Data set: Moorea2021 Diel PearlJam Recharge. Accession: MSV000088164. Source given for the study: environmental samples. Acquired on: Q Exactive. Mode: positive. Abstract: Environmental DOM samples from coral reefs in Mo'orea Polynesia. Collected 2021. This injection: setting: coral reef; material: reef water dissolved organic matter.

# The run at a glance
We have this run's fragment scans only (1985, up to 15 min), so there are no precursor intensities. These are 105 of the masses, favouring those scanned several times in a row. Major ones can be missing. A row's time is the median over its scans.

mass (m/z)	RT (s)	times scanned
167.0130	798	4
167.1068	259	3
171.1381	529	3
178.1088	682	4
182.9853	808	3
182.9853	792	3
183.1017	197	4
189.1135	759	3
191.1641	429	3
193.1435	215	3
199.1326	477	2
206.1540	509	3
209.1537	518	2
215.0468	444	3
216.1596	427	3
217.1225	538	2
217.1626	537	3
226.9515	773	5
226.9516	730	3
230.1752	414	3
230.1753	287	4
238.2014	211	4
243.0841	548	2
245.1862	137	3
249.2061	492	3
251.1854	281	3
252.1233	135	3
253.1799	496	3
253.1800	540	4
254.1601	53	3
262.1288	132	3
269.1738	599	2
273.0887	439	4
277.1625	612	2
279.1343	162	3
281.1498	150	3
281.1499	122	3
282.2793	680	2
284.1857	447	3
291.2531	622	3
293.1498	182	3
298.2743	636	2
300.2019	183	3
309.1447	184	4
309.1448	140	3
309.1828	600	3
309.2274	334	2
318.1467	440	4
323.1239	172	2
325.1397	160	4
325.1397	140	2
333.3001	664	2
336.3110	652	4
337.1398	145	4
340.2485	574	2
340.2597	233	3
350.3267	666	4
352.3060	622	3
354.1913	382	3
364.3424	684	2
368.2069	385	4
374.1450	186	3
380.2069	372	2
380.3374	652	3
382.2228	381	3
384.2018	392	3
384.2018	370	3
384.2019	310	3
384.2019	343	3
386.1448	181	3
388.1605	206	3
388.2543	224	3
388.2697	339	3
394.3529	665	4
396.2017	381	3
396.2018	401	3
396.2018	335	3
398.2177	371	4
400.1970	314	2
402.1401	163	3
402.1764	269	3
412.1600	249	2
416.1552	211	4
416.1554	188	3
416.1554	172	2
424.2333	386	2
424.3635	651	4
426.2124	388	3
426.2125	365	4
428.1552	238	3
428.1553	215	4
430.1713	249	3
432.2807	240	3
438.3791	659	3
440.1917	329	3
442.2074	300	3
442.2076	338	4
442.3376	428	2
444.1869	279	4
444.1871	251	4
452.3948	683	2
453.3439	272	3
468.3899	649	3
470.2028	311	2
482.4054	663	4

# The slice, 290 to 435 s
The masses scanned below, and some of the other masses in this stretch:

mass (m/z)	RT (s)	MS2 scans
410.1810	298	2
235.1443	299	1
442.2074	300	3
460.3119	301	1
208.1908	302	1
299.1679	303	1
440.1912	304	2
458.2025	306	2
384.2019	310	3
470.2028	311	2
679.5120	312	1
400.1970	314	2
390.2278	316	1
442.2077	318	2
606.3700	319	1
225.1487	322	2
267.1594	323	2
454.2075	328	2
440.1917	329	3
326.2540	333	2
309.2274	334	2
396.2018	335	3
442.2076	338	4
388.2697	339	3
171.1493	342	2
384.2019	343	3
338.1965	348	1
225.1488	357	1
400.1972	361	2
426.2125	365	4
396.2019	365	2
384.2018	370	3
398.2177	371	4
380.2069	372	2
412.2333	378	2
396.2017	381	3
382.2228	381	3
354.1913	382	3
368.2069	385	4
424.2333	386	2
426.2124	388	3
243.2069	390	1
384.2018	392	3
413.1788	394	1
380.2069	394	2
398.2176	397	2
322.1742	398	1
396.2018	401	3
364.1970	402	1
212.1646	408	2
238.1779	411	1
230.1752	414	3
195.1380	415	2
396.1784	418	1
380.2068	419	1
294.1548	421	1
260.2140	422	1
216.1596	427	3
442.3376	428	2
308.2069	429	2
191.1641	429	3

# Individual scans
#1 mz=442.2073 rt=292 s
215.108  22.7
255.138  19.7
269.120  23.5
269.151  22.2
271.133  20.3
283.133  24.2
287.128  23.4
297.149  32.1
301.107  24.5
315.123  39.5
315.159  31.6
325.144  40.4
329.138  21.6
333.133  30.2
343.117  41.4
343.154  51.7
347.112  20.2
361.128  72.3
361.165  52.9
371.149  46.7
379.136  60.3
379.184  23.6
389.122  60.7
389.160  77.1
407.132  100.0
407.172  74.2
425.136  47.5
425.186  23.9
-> The ion is C21H32NO9+. (p = 0.99).
Annotated peaks:
- 407.172 C21H27O8+ loss of H2O + NH3
- 389.160 C21H25O7+ loss of 2 H2O + NH3
- 371.149 C21H23O6+
- 361.165 C20H25O6+
- 361.128 C19H21O7+
- 347.112 C18H19O7+
- 343.154 C20H23O5+
- 343.117 C19H19O6+
- 333.133 C18H21O6+
- 329.138 C19H21O5+
- 325.144 C20H21O4+
- 315.159 C19H23O4+
- 315.123 C18H19O5+
- 297.149 C19H21O3+
- 283.133 C18H19O3+
- 215.108 C14H15O2+

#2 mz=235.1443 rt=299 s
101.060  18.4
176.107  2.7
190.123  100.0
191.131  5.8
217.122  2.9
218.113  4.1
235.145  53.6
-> Ion C13H19N2O2+, likely [M+H]+ of C13H18N2O2; structure open. (p = 0.86).
Annotated peaks:
- 235.145 C13H19N2O2+ precursor
- 190.123 C12H16NO+ loss of CH3NO
- 101.060 C5H9O2+

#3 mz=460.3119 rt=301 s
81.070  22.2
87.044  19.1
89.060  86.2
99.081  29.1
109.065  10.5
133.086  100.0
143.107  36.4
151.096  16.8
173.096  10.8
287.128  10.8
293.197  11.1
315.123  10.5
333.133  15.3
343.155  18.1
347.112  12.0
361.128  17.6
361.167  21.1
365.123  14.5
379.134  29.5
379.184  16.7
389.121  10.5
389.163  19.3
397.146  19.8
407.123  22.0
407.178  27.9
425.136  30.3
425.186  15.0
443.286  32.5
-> Ion C20H46NO10+, likely [M+NH4]+ of C20H42O10; structure open. This scan alone may not settle the call. (p = 0.93).
Annotated peaks:
- 443.286 C20H43O10+ loss of NH3
- 173.096 C12H13O+
- 151.096 C6H15O4+
- 143.107 C8H15O2+
- 133.086 C6H13O3+
- 109.065 C7H9O+
- 99.081 C6H11O+
- 89.060 C4H9O2+
- 87.044 C4H7O2+
- 81.070 C6H9+

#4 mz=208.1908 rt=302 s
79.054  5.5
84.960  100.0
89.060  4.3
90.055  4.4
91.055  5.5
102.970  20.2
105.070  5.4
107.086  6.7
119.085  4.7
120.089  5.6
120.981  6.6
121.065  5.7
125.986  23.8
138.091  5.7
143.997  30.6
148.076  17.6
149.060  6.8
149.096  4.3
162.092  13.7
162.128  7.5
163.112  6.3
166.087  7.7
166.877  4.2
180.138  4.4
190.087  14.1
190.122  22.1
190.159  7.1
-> Best ion formula, uncertain: C10H26NO3+. The call may need more than this one scan. Much of the strong signal is not assigned to this ion.

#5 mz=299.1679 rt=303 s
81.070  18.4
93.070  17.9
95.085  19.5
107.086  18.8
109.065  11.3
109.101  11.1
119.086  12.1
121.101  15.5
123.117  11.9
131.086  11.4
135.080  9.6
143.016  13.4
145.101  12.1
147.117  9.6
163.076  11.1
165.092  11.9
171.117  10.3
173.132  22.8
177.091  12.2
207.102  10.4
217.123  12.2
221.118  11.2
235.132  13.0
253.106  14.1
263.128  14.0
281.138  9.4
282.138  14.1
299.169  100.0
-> Best ion formula, uncertain: C16H27O3S+. This scan alone may not settle the call. (p = 0.74).
Annotated peaks:
- 299.169 C16H27O3S+ precursor
- 235.132 C14H19O3+
- 221.118 C13H17O3+
- 217.123 C14H17O2+
- 207.102 C12H15O3+
- 177.091 C11H13O2+
- 173.132 C13H17+
- 171.117 C13H15+
- 165.092 C10H13O2+
- 163.076 C10H11O2+
- 147.117 C11H15+
- 145.101 C11H13+
- 143.016 C6H7O2S+
- 135.080 C9H11O+
- 131.086 C10H11+
- 123.117 C9H15+
- 121.101 C9H13+
- 119.086 C9H11+
- 109.101 C8H13+
- 109.065 C7H9O+
- 107.086 C8H11+
- 95.085 C7H11+
- 93.070 C7H9+
- 81.070 C6H9+

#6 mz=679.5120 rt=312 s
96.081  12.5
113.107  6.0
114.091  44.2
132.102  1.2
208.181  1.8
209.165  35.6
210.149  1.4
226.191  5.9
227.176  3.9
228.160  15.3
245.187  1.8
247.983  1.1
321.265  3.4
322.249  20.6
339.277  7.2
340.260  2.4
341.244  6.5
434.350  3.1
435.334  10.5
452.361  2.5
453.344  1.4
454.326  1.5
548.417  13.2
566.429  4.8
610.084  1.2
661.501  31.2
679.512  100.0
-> Best ion formula, uncertain: C36H67N6O6+. This scan alone may not settle the call. (p = 0.79).
Annotated peaks:
- 679.512 C36H67N6O6+ precursor
- 661.501 C36H65N6O5+ loss of H2O
- 566.429 C30H56N5O5+
- 548.417 C30H54N5O4+
- 452.361 C24H46N5O3+
- 435.334 C24H43N4O3+
- 434.350 C24H44N5O2+
- 340.260 C18H34N3O3+
- 322.249 C18H32N3O2+
- 321.265 C18H33N4O+
- 228.160 C12H22NO3+
- 227.176 C12H23N2O2+
- 226.191 C12H24N3O+
- 209.165 C12H21N2O+
- 208.181 C12H22N3+
- 114.091 C6H12NO+
- 113.107 C6H13N2+
- 96.081 C6H10N+

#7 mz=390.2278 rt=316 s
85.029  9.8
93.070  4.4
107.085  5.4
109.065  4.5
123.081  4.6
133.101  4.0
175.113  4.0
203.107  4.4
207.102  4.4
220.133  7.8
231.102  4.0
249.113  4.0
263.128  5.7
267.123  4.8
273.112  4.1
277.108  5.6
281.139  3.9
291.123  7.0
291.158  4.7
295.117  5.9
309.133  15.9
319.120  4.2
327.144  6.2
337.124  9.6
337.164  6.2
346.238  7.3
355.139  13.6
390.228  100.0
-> Neutral losses: CO2 to 346.238. By mass alone: 133.101 C10H13+, 123.081 C8H11O+, 109.065 C7H9O+, 107.085 C8H11+, 93.070 C7H9+, 85.029 C4H5O2+.

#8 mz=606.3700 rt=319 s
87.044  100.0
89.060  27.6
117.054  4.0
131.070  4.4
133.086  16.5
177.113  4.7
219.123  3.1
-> Ion C26H56NO14+, likely [M+NH4]+ of C26H52O14; structure open. (p = 1.00). Likely class: Carboxylic acids and derivatives.
Possible structures for C26H52O14 [M+NH4]+ (probability):
- CC(=O)OCCOCCOCCOCCOCCOCCOCCOCCOCCOCCOCCOCCO (in silico) (23%)
- not listed (77%)
Annotated peaks:
- 177.113 C8H17O4+
- 133.086 C6H13O3+
- 131.070 C6H11O3+
- 89.060 C4H9O2+
- 87.044 C4H7O2+

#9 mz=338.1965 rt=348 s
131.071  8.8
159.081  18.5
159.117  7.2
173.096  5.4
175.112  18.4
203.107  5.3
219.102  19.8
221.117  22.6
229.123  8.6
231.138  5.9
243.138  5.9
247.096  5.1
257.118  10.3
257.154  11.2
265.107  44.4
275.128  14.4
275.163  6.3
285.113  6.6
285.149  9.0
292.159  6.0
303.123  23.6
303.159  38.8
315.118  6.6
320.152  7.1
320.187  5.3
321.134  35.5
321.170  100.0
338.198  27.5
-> The ion is C18H28NO5+. (p = 1.00).
Annotated peaks:
- 338.198 C18H28NO5+ precursor
- 321.170 C18H25O5+ loss of NH3
- 320.187 C18H26NO4+ loss of H2O
- 303.159 C18H23O4+ loss of H2O + NH3
- 285.149 C18H21O3+ loss of 2 H2O + NH3
- 275.128 C16H19O4+
- 265.107 C14H17O5+ loss of C4H11N
- 257.154 C17H21O2+
- 257.118 C16H17O3+
- 243.138 C16H19O2+
- 231.138 C15H19O2+
- 229.123 C15H17O2+
- 221.117 C13H17O3+
- 219.102 C13H15O3+
- 203.107 C13H15O2+
- 175.112 C12H15O+
- 173.096 C12H13O+
- 159.117 C12H15+
- 159.081 C11H11O+
- 131.071 C6H11O3+

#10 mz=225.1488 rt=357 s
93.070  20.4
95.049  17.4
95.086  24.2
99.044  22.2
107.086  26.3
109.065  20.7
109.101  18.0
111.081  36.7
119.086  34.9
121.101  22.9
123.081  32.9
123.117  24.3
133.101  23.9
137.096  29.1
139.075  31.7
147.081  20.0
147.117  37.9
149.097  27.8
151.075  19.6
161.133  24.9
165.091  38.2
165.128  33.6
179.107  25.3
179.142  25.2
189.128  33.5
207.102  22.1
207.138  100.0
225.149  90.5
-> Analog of Walleminone (C=C1CC(O)C(O)C(C)C(=O)CC2C1CC2(C)C); mass difference -28.0313, -C2H4. Likely C13H20O3, observed as [M+H]+. Treat the relationship as a lead only.
Annotated peaks:
- 225.149 C13H21O3+ precursor
- 207.138 C13H19O2+ loss of H2O
- 189.128 C13H17O+ loss of 2 H2O
- 179.142 C12H19O+ loss of CH2O2
- 179.107 C11H15O2+ loss of C2H6O
- 165.128 C11H17O+ loss of C2H4O2
- 165.091 C10H13O2+ loss of C3H8O
- 161.133 C12H17+ loss of CH2O2 + H2O
- 151.075 C9H11O2+ loss of C4H10O
- 149.097 C10H13O+ loss of C3H8O2
- 147.117 C11H15+ loss of C2H6O3
- 147.081 C10H11O+
- 139.075 C8H11O2+ loss of C5H10O
- 137.096 C9H13O+ loss of C4H8O2
- 133.101 C10H13+ loss of C3H8O3
- 123.117 C9H15+
- 123.081 C8H11O+
- 121.101 C9H13+
- 119.086 C9H11+
- 109.101 C8H13+
- 109.065 C7H9O+
- 107.086 C8H11+
- 95.086 C7H11+
- 95.049 C6H7O+
- 93.070 C7H9+

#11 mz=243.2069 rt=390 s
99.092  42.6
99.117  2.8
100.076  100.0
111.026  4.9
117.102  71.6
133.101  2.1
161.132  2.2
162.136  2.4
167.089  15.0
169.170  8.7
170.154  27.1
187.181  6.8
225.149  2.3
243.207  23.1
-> Ion C13H27N2O2+, likely [M+H]+ of C13H26N2O2; structure open. (p = 0.99).
Annotated peaks:
- 243.207 C13H27N2O2+ precursor
- 187.181 C10H23N2O+ loss of C3H4O
- 170.154 C10H20NO+ loss of C3H7NO
- 169.170 C10H21N2+ loss of C3H6O2
- 117.102 C5H13N2O+
- 100.076 C5H10NO+
- 99.092 C5H11N2+

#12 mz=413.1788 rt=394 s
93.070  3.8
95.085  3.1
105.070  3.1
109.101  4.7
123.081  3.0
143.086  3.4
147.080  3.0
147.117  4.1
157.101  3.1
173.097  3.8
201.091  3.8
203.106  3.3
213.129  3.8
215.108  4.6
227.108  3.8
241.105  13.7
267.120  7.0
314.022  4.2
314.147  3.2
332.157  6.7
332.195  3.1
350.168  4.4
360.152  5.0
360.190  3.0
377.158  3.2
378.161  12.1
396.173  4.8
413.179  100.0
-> Ion C18H30NaO9+, likely [M+Na]+ of C18H30O9; structure open. This ion alone may not settle the call. (p = 0.84).
Annotated peaks:
- 413.179 C18H30NaO9+ precursor
- 267.120 C12H20NaO5+
- 241.105 C10H18NaO5+
- 215.108 C14H15O2+
- 213.129 C15H17O+
- 203.106 C13H15O2+
- 201.091 C13H13O2+
- 173.097 C12H13O+
- 157.101 C12H13+
- 147.117 C11H15+
- 147.080 C10H11O+
- 143.086 C11H11+
- 123.081 C8H11O+
- 109.101 C8H13+
- 105.070 C8H9+
- 95.085 C7H11+
- 93.070 C7H9+

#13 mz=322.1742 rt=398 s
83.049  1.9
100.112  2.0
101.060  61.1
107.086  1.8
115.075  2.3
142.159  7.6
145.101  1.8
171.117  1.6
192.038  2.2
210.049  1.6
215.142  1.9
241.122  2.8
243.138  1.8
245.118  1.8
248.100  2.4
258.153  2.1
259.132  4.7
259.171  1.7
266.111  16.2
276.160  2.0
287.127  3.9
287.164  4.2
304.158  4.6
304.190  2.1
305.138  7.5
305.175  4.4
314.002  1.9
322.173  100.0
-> Neutral losses: C4H8 to 266.111. By mass alone: 142.159 C9H20N+, 101.060 C5H9O2+.

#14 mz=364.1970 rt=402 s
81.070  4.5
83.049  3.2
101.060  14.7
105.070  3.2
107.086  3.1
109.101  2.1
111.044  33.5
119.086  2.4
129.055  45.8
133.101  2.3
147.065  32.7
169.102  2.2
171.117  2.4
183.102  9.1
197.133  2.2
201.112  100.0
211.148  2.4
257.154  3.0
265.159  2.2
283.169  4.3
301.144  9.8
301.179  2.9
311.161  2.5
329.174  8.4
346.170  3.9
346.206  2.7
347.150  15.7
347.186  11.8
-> Ion C16H30NO8+, likely [M+NH4]+ of C16H26O8; structure open. (p = 0.98). Likely class: Carboxylic acids and derivatives.
Possible structures for C16H26O8 [M+NH4]+ (probability):
- 6-[4-(5-carboxypentanoyloxy)butoxy]-6-oxohexanoic acid, O=C(O)CCCCC(=O)OCCCCOC(=O)CCCCC(=O)O (37%)
- 6-[3-(5-carboxypentanoyloxy)butoxy]-6-oxohexanoic acid, CC(CCOC(=O)CCCCC(=O)O)OC(=O)CCCCC(=O)O (10%)
- not listed (53%)
Annotated peaks:
- 201.112 C10H17O4+
- 183.102 C10H15O3+
- 147.065 C6H11O4+
- 129.055 C6H9O3+
- 111.044 C6H7O2+
- 101.060 C5H9O2+
- 81.070 C6H9+

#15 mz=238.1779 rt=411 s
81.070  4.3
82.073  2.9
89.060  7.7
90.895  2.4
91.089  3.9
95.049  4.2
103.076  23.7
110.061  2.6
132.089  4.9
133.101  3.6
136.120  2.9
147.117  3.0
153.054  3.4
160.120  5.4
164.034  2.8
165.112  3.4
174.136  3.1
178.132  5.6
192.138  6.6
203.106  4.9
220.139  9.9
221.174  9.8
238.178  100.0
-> The ion is C12H25NNaO2+. This ion alone may not settle the call. (p = 0.98).
Annotated peaks:
- 238.178 C12H25NNaO2+ precursor
- 147.117 C11H15+
- 133.101 C10H13+
- 103.076 C5H11O2+
- 95.049 C6H7O+
- 81.070 C6H9+

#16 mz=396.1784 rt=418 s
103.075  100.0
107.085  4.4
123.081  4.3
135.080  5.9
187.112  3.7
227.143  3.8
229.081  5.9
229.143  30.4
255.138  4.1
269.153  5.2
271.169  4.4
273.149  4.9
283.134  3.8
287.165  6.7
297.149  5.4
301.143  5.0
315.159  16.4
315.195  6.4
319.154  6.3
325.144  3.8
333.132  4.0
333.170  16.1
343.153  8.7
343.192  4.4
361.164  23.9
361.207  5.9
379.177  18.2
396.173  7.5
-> Ranked ion formulas (unconfirmed): C16H31NO8P+ 0.39; C21H27NNaO5+ 0.13. By mass alone: 135.080 C9H11O+, 103.075 C5H11O2+.

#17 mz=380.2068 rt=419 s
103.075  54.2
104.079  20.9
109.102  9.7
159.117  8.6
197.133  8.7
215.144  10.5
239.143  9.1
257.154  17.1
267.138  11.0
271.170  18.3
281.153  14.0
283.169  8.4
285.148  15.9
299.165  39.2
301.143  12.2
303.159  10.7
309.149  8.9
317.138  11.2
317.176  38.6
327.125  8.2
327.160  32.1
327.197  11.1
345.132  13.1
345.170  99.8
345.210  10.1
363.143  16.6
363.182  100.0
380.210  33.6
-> Ion C20H30NO6+, likely [M+NH4]+ of C20H26O6; structure open. (p = 0.98).
Annotated peaks:
- 380.210 C20H30NO6+ precursor
- 345.170 C20H25O5+ loss of H2O + NH3
- 327.160 C20H23O4+ loss of 2 H2O + NH3
- 317.176 C19H25O4+ loss of CH5NO2
- 317.138 C18H21O5+
- 309.149 C20H21O3+
- 303.159 C18H23O4+ loss of C2H7NO2
- 301.143 C18H21O4+
- 299.165 C19H23O3+
- 285.148 C18H21O3+
- 283.169 C19H23O2+
- 281.153 C19H21O2+
- 271.170 C18H23O2+
- 267.138 C18H19O2+
- 257.154 C17H21O2+
- 239.143 C17H19O+
- 215.144 C15H19O+
- 197.133 C15H17+
- 159.117 C12H15+
- 109.102 C8H13+
- 103.075 C5H11O2+

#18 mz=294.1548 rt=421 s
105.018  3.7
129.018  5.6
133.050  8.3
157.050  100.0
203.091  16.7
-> [M+NH4]+ of Triethyl citrate (C12H20O7); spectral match. OC(CC(=O)OCC)(CC(=O)OCC)C(=O)OCC. Belongs to Organic acids and derivatives / Carboxylic acids and derivatives.
Annotated peaks:
- 203.091 C9H15O5+ loss of C3H9NO2
- 157.050 C7H9O4+
- 133.050 C5H9O4+
- 129.018 C5H5O4+
- 105.018 C3H5O4+

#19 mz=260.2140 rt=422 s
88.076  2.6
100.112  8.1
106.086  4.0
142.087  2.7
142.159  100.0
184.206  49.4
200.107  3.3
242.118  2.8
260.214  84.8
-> By mass alone: 142.159 C9H20N+, 100.112 C6H14N+.

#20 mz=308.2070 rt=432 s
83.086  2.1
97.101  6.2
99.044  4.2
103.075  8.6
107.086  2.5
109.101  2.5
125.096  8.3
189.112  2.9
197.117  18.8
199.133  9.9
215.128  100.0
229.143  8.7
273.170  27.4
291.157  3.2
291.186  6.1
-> Ion C14H30NO6+, likely [M+NH4]+ of C14H26O6; structure open. (p = 1.00). Likely class: Hydroxy acids and derivatives.
Possible structures for C14H26O6 [M+NH4]+ (probability):
- COCCOCCOC(=O)CCCCCCCC(=O)O (in silico) (13%)
- not listed (87%)
Annotated peaks:
- 273.170 C14H25O5+ loss of H2O + NH3
- 229.143 C12H21O4+
- 215.128 C11H19O4+
- 199.133 C11H19O3+
- 197.117 C11H17O3+
- 125.096 C8H13O+
- 103.075 C5H11O2+
- 99.044 C5H7O2+
- 97.101 C7H13+

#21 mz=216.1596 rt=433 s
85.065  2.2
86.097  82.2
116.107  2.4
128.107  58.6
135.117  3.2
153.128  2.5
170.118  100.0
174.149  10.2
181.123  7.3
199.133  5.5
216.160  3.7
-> C11H21NO3, seen as [M+H]+; assigned to Ethyl 3-(N-butylacetamido)propionate, CCCCN(CCC(=O)OCC)C(C)=O. (p = 0.96). Likely class: Carboxylic acids and derivatives.
Possible structures for C11H21NO3 [M+H]+ (probability):
- Ethyl 3-(N-butylacetamido)propionate, CCCCN(CCC(=O)OCC)C(C)=O (96%)
- not listed (4%)
Annotated peaks:
- 216.160 C11H22NO3+ precursor
- 199.133 C11H19O3+ loss of NH3
- 181.123 C11H17O2+ loss of H2O + NH3
- 174.149 C9H20NO2+ loss of C2H2O
- 170.118 C9H16NO2+ loss of C2H6O
- 128.107 C7H14NO+ from *CN(CCCC)C(C)=O
- 86.097 C5H12N+

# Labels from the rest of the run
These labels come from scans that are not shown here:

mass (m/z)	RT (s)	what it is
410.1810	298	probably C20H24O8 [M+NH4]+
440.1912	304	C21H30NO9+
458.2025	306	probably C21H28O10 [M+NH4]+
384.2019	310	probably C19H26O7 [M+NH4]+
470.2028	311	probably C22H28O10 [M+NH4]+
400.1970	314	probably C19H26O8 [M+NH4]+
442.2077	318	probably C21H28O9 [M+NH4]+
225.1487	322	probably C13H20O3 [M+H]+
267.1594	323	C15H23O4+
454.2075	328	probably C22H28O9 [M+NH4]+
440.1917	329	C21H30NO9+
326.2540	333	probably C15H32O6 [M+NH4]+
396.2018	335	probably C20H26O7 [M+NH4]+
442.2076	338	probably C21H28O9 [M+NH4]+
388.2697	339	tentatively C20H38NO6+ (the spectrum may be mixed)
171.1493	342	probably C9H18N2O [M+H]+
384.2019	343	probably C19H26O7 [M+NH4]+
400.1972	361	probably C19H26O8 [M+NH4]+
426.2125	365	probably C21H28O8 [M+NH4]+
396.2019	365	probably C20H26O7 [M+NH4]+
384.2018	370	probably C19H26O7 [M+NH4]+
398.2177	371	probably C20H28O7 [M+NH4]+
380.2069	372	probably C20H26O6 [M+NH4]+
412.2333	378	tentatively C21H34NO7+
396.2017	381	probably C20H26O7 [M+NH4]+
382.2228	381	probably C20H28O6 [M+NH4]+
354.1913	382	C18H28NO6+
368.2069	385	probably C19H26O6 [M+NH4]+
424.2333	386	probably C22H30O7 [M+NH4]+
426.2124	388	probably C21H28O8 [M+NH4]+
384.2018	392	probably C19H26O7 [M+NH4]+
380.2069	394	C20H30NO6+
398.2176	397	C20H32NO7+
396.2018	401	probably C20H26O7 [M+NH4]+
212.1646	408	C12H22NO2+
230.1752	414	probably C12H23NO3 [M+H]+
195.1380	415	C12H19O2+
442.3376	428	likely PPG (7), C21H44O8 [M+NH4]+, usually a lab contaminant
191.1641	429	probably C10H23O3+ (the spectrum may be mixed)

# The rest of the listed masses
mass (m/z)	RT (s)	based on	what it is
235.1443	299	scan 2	probably C13H18N2O2 [M+H]+
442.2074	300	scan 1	C21H32NO9+
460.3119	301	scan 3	probably C20H42O10 [M+NH4]+
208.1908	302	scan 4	tentatively C10H26NO3+ (the spectrum may be mixed)
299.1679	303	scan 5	tentatively C16H27O3S+
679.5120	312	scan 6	tentatively C36H67N6O6+
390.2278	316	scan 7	unknown
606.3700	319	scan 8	probably C26H52O14 [M+NH4]+
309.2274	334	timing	probably [M+H]+ of the molecule that gives 326.2540 (C15H32O6)
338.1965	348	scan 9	C18H28NO5+
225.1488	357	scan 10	probably C13H20O3 [M+H]+
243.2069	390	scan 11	probably C13H26N2O2 [M+H]+
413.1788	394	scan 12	probably C18H30O9 [M+Na]+
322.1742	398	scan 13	unknown
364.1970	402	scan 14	probably C16H26O8 [M+NH4]+
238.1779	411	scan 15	probably C12H25NNaO2+
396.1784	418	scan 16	unknown
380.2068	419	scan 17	probably C20H26O6 [M+NH4]+
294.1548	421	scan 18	putatively Triethyl citrate, C12H20O7 [M+NH4]+, usually a lab contaminant
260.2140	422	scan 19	unknown
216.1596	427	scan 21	Ethyl 3-(N-butylacetamido)propionate, C11H21NO3 [M+H]+
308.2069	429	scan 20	probably C14H26O6 [M+NH4]+

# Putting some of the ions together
- At 333 s, 2 masses probably come from one molecule, C15H32O6: 326.2540 [M+NH4]+ and 309.2274 [M+H]+.